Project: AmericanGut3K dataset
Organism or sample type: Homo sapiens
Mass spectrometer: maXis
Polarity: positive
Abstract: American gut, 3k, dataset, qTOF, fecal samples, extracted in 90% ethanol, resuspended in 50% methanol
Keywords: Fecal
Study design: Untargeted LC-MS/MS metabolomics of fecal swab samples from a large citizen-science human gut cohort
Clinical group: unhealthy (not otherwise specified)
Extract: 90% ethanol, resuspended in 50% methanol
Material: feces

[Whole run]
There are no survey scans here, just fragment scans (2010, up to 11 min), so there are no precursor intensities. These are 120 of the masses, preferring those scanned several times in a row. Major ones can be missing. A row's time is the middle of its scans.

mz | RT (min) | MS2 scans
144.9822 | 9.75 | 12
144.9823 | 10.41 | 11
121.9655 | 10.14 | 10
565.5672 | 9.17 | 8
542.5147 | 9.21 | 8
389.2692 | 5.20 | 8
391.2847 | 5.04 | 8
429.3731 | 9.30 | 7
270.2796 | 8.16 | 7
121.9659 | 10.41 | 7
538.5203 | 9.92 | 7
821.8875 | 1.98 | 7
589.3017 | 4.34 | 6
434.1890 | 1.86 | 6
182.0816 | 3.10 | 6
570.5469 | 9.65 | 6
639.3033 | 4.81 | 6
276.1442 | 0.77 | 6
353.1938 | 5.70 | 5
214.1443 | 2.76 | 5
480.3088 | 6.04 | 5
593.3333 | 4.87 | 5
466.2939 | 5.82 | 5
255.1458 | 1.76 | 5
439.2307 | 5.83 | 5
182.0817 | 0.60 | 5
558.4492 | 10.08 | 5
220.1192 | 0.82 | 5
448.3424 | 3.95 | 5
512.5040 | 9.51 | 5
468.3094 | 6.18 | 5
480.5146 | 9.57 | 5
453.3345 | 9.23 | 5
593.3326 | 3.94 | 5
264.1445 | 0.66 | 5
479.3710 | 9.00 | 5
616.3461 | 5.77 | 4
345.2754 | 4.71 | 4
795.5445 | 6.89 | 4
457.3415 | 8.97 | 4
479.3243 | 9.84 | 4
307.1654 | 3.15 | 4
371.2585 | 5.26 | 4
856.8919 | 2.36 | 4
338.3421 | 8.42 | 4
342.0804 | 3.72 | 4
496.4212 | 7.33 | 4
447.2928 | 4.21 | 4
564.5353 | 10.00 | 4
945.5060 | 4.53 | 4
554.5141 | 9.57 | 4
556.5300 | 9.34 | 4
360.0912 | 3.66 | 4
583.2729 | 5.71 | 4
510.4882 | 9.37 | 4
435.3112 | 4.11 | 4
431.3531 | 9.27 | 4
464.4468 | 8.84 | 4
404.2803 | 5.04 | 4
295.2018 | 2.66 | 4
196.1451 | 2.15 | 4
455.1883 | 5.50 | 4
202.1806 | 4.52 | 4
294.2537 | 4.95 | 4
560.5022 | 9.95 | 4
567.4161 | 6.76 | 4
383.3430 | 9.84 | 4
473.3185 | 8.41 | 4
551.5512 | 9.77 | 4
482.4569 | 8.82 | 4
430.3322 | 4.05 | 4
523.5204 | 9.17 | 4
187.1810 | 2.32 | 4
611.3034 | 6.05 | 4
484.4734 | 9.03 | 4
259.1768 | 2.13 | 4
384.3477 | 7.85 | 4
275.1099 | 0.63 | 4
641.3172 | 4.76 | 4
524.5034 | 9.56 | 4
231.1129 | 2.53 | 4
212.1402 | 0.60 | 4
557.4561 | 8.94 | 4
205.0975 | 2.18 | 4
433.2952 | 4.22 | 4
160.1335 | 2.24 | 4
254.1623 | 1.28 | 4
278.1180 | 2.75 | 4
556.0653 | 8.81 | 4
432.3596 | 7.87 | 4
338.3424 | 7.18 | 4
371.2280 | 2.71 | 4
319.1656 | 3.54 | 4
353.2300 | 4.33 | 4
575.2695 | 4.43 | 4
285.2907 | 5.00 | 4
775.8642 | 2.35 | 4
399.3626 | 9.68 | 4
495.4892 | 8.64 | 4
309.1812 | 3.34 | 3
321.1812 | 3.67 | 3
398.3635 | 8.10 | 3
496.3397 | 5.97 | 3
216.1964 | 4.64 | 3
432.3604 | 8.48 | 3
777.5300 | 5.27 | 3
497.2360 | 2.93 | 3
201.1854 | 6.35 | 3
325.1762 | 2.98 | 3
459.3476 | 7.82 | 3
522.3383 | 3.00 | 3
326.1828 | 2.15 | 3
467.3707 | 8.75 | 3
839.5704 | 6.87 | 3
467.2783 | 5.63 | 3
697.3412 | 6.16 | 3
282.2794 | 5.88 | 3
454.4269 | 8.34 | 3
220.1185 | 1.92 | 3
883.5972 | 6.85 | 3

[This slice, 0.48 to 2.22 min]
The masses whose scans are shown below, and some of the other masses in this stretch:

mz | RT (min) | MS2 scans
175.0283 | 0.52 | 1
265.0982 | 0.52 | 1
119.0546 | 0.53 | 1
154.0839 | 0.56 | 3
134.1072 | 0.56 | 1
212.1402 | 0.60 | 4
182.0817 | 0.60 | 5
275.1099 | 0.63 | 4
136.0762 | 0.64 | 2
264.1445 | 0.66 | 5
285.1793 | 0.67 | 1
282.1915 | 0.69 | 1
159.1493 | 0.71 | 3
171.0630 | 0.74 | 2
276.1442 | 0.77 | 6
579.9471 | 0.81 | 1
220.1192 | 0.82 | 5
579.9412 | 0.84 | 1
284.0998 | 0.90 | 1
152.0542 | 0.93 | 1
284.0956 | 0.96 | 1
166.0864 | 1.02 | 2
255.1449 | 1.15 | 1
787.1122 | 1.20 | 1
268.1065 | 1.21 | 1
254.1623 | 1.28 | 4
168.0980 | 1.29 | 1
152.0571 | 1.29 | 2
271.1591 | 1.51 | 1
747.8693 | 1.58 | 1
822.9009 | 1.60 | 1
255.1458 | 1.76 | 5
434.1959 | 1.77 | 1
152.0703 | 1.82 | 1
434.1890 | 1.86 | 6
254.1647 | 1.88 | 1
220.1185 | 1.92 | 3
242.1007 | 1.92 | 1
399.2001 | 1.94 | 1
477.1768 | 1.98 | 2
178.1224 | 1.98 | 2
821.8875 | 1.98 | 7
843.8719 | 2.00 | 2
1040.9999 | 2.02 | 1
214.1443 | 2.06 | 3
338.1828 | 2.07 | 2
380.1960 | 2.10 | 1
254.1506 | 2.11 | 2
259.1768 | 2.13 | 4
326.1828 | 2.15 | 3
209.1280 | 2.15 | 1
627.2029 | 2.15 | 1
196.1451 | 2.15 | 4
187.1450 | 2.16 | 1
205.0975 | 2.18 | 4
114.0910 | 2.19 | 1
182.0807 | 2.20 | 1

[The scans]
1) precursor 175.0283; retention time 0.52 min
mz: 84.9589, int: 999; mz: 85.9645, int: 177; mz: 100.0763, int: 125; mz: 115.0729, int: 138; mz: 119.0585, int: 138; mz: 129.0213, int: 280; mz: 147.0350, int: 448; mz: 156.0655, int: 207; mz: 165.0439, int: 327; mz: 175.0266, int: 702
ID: No formula scored well. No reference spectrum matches.

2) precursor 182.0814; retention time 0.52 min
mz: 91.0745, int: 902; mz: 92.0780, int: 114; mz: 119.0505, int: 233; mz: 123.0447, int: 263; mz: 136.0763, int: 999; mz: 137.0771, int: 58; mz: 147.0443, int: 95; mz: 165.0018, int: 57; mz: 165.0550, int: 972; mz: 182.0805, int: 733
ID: [M+H]+ of C9H11NO3: Tyrosine, NC(Cc1ccc(O)cc1)C(=O)O. This scan alone may not settle the call.
Ranked candidates for C9H11NO3 [M+H]+: Tyrosine, NC(Cc1ccc(O)cc1)C(=O)O: 0.91 | other: 0.09
Peak formulas, by exact mass: 123.0447 C7H7O2+ (C2H5NO lost) | 136.0763 C8H10NO+ tyrosine immonium | 147.0443 C9H7O2+ (H2O + NH3 lost) | 165.0550 C9H9O3+ (NH3 lost) | 182.0805 C9H12NO3+ (precursor)

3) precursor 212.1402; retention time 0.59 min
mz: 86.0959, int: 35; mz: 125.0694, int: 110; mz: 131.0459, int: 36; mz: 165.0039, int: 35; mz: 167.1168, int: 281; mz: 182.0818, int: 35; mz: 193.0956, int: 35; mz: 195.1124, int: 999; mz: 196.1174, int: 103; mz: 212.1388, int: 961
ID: The ion is C10H18N3O2+. This scan alone may not settle the call.
Ranked candidates for C10H17N3O2 [M+H]+: NCCCC1NC(=O)C2CCCN2C1=O: 0.25 | other: 0.75
Peak formulas, by exact mass: 195.1124 C10H15N2O2+ (NH3 lost) | 212.1388 C10H18N3O2+ (precursor)

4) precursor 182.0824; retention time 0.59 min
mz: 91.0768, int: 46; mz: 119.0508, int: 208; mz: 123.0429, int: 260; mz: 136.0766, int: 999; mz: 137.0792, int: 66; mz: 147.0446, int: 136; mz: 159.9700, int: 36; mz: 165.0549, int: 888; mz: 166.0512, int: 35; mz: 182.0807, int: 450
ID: Precursor loses NH3 to 165.0549, H2O + NH3 to 147.0446, CH2O2 to 136.0766. No formula scored well. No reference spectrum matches.

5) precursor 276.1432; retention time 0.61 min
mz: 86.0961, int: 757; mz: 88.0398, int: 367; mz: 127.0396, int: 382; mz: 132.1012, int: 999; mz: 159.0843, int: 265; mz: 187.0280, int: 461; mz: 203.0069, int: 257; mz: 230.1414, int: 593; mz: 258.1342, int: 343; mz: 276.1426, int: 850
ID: Best ion formula, uncertain: C12H22NO6+. This scan alone may not settle the call.

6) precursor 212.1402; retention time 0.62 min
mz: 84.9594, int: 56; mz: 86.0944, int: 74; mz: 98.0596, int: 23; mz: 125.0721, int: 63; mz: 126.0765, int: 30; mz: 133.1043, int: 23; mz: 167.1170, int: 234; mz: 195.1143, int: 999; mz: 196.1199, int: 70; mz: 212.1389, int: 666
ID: The ion is C10H18N3O2+. This scan alone may not settle the call.

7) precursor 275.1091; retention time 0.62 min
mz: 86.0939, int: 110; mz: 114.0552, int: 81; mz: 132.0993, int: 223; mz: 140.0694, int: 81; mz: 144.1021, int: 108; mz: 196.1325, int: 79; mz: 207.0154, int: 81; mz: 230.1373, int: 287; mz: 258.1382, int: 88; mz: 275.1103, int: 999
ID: No formula scored well. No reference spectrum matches.

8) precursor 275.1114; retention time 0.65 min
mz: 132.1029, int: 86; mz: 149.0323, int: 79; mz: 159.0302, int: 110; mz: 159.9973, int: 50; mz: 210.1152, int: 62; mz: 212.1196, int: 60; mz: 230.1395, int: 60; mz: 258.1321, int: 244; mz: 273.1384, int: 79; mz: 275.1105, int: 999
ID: No formula scored well. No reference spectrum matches.

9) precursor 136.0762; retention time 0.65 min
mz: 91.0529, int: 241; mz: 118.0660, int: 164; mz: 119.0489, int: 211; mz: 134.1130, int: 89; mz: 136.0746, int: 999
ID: The ion is C8H10NO+. This scan alone may not settle the call.
Peak formulas, by exact mass: 118.0660 C8H8N+ (H2O lost) | 119.0489 C8H7O+ (NH3 lost) | 136.0746 C8H10NO+ (precursor)

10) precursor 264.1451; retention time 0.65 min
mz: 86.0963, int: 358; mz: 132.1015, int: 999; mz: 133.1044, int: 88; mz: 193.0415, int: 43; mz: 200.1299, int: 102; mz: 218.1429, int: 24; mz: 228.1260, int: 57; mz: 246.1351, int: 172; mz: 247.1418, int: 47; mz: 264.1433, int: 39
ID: Likely formula C11H21NO6 ([M+H]+, ion C11H22NO6+). Likely class: Carboxylic acids and derivatives. This scan alone may not settle the call.
Ranked candidates for C11H21NO6 [M+H]+: CC(C)CC(NCC(=O)C(O)C(O)CO)C(=O)O: 0.16 | CC(C)CC(NCC1(O)OCC(O)C1O)C(=O)O (in silico): 0.04 | other: 0.80
Peak formulas, by exact mass: 86.0963 C5H12N+ | 132.1015 C6H14NO2+ | 264.1433 C11H22NO6+ (precursor)

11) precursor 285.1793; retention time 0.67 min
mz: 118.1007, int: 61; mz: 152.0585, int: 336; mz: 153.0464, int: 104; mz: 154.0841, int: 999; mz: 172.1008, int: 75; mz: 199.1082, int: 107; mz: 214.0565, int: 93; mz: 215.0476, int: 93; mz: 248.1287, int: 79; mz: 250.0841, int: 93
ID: Best ion formula, uncertain: C12H26N2NaO4+.
Peak formulas, by exact mass: 154.0841 C6H13NNaO2+

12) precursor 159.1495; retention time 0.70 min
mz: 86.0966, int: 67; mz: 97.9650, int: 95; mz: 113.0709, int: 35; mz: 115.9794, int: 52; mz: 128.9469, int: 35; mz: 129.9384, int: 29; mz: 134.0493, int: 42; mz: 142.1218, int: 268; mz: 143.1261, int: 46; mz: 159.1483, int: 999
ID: Likely formula C8H18N2O ([M+H]+, ion C8H19N2O+).
Ranked candidates for C8H18N2O [M+H]+: putrescine-C4:0, CCCC(=O)NCCCCN: 0.16 | N-isobutyrylputrescine, CC(C)C(=O)NCCCCN: 0.07 | other: 0.77
Peak formulas, by exact mass: 86.0966 C5H12N+ (C3H7NO lost) | 142.1218 C8H16NO+ (NH3 lost) | 159.1483 C8H19N2O+ (precursor)

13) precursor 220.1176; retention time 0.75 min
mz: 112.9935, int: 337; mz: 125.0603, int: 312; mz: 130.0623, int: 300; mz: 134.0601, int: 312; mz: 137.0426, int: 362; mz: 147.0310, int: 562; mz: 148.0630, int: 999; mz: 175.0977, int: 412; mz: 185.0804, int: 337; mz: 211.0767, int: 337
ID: Precursor loses H2O + NH3 to 185.0804. No formula scored well. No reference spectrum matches.

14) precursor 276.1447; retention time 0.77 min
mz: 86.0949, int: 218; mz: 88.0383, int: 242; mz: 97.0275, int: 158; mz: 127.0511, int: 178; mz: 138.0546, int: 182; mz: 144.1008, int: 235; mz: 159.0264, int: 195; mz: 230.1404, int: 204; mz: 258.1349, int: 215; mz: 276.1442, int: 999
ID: Best ion formula, uncertain: C12H22NO6+.

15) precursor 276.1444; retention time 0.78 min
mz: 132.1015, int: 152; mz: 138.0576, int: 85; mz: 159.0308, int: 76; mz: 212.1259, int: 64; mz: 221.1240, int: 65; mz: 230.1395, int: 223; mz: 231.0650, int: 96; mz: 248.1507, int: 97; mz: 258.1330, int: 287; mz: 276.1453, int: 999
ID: The ion is C12H22NO6+.

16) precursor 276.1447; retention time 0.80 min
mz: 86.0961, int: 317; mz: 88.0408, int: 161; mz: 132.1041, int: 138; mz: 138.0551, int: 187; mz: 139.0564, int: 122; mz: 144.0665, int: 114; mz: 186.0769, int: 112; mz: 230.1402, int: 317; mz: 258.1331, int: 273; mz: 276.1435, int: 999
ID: Best ion formula, uncertain: C12H22NO6+.

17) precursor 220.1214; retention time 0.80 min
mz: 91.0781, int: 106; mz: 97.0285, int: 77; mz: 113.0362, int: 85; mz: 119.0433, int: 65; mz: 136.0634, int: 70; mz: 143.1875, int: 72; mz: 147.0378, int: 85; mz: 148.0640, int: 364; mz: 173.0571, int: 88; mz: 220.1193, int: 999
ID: Precursor loses C5H7NO3 to 91.0781. No formula scored well. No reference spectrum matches.

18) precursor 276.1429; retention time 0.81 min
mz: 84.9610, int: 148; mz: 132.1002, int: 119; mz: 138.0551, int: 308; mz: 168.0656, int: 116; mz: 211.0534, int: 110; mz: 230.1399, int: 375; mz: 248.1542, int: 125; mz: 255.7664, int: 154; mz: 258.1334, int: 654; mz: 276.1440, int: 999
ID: No formula scored well. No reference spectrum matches.

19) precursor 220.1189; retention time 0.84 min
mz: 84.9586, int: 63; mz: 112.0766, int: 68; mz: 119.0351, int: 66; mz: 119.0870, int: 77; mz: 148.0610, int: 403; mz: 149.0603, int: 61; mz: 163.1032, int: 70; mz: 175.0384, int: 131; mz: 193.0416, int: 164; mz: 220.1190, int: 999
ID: The ion is C10H14N5O+. This scan alone may not settle the call.

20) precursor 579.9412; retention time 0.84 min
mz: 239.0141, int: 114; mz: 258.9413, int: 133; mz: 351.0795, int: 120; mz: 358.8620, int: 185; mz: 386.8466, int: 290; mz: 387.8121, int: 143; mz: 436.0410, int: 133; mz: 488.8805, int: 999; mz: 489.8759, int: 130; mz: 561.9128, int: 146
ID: Reads as inorganic or metal-containing ion.

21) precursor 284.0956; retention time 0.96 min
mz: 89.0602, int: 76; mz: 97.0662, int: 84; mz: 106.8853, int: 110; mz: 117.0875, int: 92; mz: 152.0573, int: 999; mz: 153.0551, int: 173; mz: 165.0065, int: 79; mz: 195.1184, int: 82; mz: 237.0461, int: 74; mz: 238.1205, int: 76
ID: Low-mass fragments fit 153.0551 C8H9O3+, 89.0602 C4H9O2+. No formula scored well. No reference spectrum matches.

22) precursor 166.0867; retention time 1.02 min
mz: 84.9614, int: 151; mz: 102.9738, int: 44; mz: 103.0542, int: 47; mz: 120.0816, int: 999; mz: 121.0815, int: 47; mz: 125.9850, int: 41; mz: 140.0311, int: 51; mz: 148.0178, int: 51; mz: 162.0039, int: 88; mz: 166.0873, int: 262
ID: [M+H]+ of C9H11NO2: Phenylalanine, NC(Cc1ccccc1)C(=O)O. Likely class: Carboxylic acids and derivatives. This scan alone may not settle the call.
Ranked candidates for C9H11NO2 [M+H]+: Phenylalanine, NC(Cc1ccccc1)C(=O)O: 0.92 | other: 0.08
Peak formulas, by exact mass: 103.0542 C8H7+ (CH5NO2 lost) | 120.0816 C8H10N+ phenylalanine immonium | 166.0873 C9H12NO2+ (precursor)

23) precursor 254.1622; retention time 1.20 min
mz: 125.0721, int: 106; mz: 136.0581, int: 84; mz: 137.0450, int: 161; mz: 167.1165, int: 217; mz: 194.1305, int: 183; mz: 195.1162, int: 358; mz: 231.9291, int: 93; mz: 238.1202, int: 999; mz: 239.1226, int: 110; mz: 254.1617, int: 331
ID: Best ion formula, uncertain: C11H20N5O2+. This scan alone may not settle the call. Some main peaks are unassigned, so the spectrum may be mixed.

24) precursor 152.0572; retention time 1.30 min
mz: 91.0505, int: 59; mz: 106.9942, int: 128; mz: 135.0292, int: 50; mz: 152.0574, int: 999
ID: Best ion formula, uncertain: C5H6N5O+. This scan alone may not settle the call.

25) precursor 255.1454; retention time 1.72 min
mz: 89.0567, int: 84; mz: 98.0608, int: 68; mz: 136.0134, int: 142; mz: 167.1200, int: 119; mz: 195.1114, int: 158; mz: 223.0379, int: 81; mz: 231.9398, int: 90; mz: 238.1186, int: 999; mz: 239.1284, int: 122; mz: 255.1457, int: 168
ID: Likely formula C11H18N4O3 ([M+H]+, ion C11H19N4O3+). This scan alone may not settle the call.
Ranked candidates for C11H18N4O3 [M+H]+: NC(=O)NCCCC1NC(=O)C2CCCN2C1=O (in silico): 0.20 | other: 0.80
Peak formulas, by exact mass: 98.0608 C5H8NO+ | 238.1186 C11H16N3O3+ (NH3 lost) | 255.1457 C11H19N4O3+ (precursor)

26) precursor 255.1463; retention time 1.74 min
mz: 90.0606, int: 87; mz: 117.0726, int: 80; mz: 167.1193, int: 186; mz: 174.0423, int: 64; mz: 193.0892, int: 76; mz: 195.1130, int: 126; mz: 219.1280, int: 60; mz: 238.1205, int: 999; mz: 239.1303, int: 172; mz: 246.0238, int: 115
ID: Best ion formula, uncertain: C11H19N4O3+. This scan alone may not settle the call.

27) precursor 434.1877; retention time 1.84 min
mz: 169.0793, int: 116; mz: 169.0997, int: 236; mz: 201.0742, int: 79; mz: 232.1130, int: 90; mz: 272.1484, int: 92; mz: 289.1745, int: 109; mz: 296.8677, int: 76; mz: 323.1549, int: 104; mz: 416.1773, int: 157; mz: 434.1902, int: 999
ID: Precursor loses H2O to 416.1773. No formula scored well. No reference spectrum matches.

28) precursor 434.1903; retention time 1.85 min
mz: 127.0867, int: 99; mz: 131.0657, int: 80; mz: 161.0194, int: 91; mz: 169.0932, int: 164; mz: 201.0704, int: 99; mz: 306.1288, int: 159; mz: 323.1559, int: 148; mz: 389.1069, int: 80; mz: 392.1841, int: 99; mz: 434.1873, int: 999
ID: Low-mass fragments fit 127.0867 C6H11N2O+. No formula scored well. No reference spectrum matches.

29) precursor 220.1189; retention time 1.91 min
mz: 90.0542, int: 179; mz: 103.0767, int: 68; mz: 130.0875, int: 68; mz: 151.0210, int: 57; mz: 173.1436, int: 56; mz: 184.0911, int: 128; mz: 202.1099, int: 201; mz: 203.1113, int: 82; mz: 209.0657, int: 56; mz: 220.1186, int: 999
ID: Best ion formula, uncertain: C9H18NO5+.

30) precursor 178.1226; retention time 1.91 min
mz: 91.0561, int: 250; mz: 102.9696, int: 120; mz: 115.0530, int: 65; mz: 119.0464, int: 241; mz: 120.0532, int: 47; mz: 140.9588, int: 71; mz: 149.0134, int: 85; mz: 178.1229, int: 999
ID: The ion is C11H16NO+. This scan alone may not settle the call.

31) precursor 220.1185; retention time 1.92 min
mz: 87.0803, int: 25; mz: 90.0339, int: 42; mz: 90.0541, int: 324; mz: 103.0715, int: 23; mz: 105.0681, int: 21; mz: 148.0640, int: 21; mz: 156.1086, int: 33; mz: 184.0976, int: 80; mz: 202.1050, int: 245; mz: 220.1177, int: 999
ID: [M+H]+ of C9H17NO5, probably pantothenic acid, CC(C)(CO)C(O)C(=O)NCCC(=O)O. This scan alone may not settle the call.
Ranked candidates for C9H17NO5 [M+H]+: pantothenic acid, CC(C)(CO)C(O)C(=O)NCCC(=O)O: 0.81 | other: 0.19
Peak formulas, by exact mass: 87.0803 C5H11O+ | 90.0339 C6H4N+ | 90.0541 C3H8NO2+ | 184.0976 C9H14NO3+ (2 H2O lost) | 220.1177 C9H18NO5+ (precursor)

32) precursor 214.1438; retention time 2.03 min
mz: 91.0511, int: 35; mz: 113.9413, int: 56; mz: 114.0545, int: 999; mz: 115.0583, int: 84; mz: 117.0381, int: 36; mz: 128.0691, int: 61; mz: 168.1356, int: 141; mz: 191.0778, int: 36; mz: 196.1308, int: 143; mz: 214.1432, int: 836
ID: The ion is C11H20NO3+. This scan alone may not settle the call.
Peak formulas, by exact mass: 114.0545 C5H8NO2+ | 214.1432 C11H20NO3+ (precursor)

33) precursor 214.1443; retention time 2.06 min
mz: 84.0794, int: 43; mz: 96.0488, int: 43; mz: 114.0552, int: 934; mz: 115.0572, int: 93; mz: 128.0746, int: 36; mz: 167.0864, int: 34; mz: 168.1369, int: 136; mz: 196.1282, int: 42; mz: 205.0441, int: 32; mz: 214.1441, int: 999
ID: Likely formula C11H19NO3 ([M+H]+, ion C11H20NO3+). This scan alone may not settle the call.
Peak formulas, by exact mass: 114.0552 C5H8NO2+ | 214.1441 C11H20NO3+ (precursor)

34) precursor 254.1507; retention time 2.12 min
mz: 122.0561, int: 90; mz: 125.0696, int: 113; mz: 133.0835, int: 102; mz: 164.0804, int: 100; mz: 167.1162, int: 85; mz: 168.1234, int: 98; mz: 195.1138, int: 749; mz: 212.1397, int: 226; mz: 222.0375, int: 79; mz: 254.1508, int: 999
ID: Best ion formula, uncertain: C12H20N3O3+. This scan alone may not settle the call.

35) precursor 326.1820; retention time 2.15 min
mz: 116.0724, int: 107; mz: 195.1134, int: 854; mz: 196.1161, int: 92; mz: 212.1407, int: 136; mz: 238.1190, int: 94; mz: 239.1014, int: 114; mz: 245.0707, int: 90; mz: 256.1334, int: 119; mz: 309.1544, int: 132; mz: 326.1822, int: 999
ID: Precursor loses NH3 to 309.1544. No formula scored well. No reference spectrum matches.

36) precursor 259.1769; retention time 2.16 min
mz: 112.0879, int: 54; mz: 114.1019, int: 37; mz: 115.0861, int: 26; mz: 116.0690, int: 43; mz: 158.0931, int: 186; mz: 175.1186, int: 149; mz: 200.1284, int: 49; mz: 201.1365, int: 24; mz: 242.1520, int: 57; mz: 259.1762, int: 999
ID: Likely formula C11H22N4O3 ([M+H]+, ion C11H23N4O3+). Likely class: Carboxylic acids and derivatives.
Peak formulas, by exact mass: 114.1019 C5H12N3+ | 115.0861 C5H11N2O+ | 158.0931 C6H12N3O2+ | 175.1186 C6H15N4O2+ (C5H8O lost) | 200.1284 C10H18NO3+ (CH5N3 lost) | 259.1762 C11H23N4O3+ (precursor)

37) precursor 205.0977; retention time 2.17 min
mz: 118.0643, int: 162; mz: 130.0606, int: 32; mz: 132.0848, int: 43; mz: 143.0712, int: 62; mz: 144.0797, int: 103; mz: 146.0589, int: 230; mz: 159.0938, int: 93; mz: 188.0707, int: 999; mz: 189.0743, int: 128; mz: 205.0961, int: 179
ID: Putatively Tryptophan (C11H12N2O2, [M+H]+): NC(Cc1c[nH]c2ccccc12)C(=O)O The spectrum does not separate it from O=C(O)CNCc1c[nH]c2ccccc12. Belongs to Organoheterocyclic compounds / Indoles and derivatives.
Peak formulas, by exact mass: 118.0643 C8H8N+ (C3H5NO2 lost) | 188.0707 C11H10NO2+ (NH3 lost) | 205.0961 C11H13N2O2+ (precursor)

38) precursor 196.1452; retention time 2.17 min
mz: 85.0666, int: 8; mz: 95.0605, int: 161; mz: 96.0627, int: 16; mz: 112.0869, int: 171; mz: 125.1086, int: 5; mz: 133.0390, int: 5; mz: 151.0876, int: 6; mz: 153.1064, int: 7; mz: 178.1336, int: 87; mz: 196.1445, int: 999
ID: Likely formula C10H17N3O ([M+H]+, ion C10H18N3O+). Likely class: Fatty Acyls.
Peak formulas, by exact mass: 95.0605 C5H7N2+ | 112.0869 C5H10N3+ (C5H8O lost) | 178.1336 C10H16N3+ (H2O lost) | 196.1445 C10H18N3O+ (precursor)

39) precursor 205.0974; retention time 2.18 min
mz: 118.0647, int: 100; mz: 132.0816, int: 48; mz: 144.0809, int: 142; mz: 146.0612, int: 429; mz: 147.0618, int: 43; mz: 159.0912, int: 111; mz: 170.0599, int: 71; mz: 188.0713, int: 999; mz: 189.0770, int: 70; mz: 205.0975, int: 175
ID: C11H12N2O2, seen as [M+H]+. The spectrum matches Tryptophan, NC(Cc1c[nH]c2ccccc12)C(=O)O (MSI level 2). Alternative with the same formula: O=C(O)CNCc1c[nH]c2ccccc12. Class: Indoles and derivatives.
Peak formulas, by exact mass: 118.0647 C8H8N+ (C3H5NO2 lost) | 132.0816 C9H10N+ (C2H3NO2 lost) | 144.0809 C10H10N+ (CH3NO2 lost) | 159.0912 C10H11N2+ (CH2O2 lost) | 170.0599 C11H8NO+ (H2O + NH3 lost) | 188.0713 C11H10NO2+ (NH3 lost) | 205.0975 C11H13N2O2+ (precursor)

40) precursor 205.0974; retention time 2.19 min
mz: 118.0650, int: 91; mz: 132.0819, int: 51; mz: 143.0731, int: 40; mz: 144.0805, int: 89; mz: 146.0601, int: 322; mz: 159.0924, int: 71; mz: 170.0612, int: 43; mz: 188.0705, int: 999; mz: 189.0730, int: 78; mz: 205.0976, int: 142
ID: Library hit: Tryptophan; C11H12N2O2; [M+H]+; NC(Cc1c[nH]c2ccccc12)C(=O)O. The isomer O=C(O)CNCc1c[nH]c2ccccc12 fits about as well.
Peak formulas, by exact mass: 118.0650 C8H8N+ (C3H5NO2 lost) | 144.0805 C10H10N+ (CH3NO2 lost) | 146.0601 C9H8NO+ (C2H5NO lost) | 159.0924 C10H11N2+ (CH2O2 lost) | 188.0705 C11H10NO2+ (NH3 lost) | 205.0976 C11H13N2O2+ (precursor)

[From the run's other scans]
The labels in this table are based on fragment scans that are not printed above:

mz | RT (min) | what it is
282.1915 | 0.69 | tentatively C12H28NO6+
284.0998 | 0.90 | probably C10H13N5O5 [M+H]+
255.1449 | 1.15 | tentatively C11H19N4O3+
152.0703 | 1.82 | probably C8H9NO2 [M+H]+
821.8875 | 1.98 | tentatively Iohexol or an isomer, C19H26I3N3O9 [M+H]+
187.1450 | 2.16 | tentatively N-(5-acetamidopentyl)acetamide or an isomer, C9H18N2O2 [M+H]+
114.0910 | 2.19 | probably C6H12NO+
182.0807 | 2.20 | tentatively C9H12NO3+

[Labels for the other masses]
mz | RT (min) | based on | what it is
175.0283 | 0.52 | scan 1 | unlabelled
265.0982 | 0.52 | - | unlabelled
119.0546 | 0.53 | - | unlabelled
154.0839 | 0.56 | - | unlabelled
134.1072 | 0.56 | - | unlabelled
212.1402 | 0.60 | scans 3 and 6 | probably C10H18N3O2+
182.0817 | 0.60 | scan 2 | likely Tyrosine, C9H11NO3 [M+H]+
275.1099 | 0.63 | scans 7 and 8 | unlabelled
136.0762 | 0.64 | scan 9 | probably C8H10NO+
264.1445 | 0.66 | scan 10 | probably C11H21NO6 [M+H]+
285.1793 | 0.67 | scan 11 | tentatively C12H26N2NaO4+
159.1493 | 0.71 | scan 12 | probably C8H18N2O [M+H]+
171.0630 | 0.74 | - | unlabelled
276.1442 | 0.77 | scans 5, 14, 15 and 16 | tentatively C12H22NO6+
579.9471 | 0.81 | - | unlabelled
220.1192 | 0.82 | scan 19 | probably C10H14N5O+
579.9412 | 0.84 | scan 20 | probably an inorganic or metal-containing ion
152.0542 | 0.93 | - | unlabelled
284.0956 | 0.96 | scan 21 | unlabelled
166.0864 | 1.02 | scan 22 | likely Phenylalanine, C9H11NO2 [M+H]+
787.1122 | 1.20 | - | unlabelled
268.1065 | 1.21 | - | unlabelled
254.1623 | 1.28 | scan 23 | tentatively C11H20N5O2+ (the spectrum may be mixed)
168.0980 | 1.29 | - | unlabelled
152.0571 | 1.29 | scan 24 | tentatively C5H6N5O+
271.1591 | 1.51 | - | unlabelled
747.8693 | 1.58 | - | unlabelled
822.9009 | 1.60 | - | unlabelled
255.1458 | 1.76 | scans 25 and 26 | probably C11H18N4O3 [M+H]+
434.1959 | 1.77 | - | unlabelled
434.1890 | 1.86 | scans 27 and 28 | unlabelled
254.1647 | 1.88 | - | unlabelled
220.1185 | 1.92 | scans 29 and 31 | likely pantothenic acid, C9H17NO5 [M+H]+
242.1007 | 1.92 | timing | probably [M+Na]+ of the molecule that gives 220.1185 (likely pantothenic acid)
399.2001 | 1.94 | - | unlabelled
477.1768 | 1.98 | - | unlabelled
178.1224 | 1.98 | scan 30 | probably C11H16NO+
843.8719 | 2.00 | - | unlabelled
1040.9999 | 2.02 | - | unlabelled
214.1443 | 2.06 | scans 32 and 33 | probably C11H19NO3 [M+H]+
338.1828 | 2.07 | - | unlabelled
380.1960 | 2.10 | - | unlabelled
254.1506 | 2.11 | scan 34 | tentatively C12H20N3O3+
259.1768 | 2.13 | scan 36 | probably C11H22N4O3 [M+H]+
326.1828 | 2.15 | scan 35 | unlabelled
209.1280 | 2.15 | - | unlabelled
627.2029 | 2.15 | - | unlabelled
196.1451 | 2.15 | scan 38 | probably C10H17N3O [M+H]+
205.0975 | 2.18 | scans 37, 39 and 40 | putatively Tryptophan or an isomer, C11H12N2O2 [M+H]+

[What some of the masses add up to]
- At 1.92 min, 2 masses probably come from one molecule, likely pantothenic acid (C9H17NO5): 220.1185 [M+H]+ and 242.1007 [M+Na]+.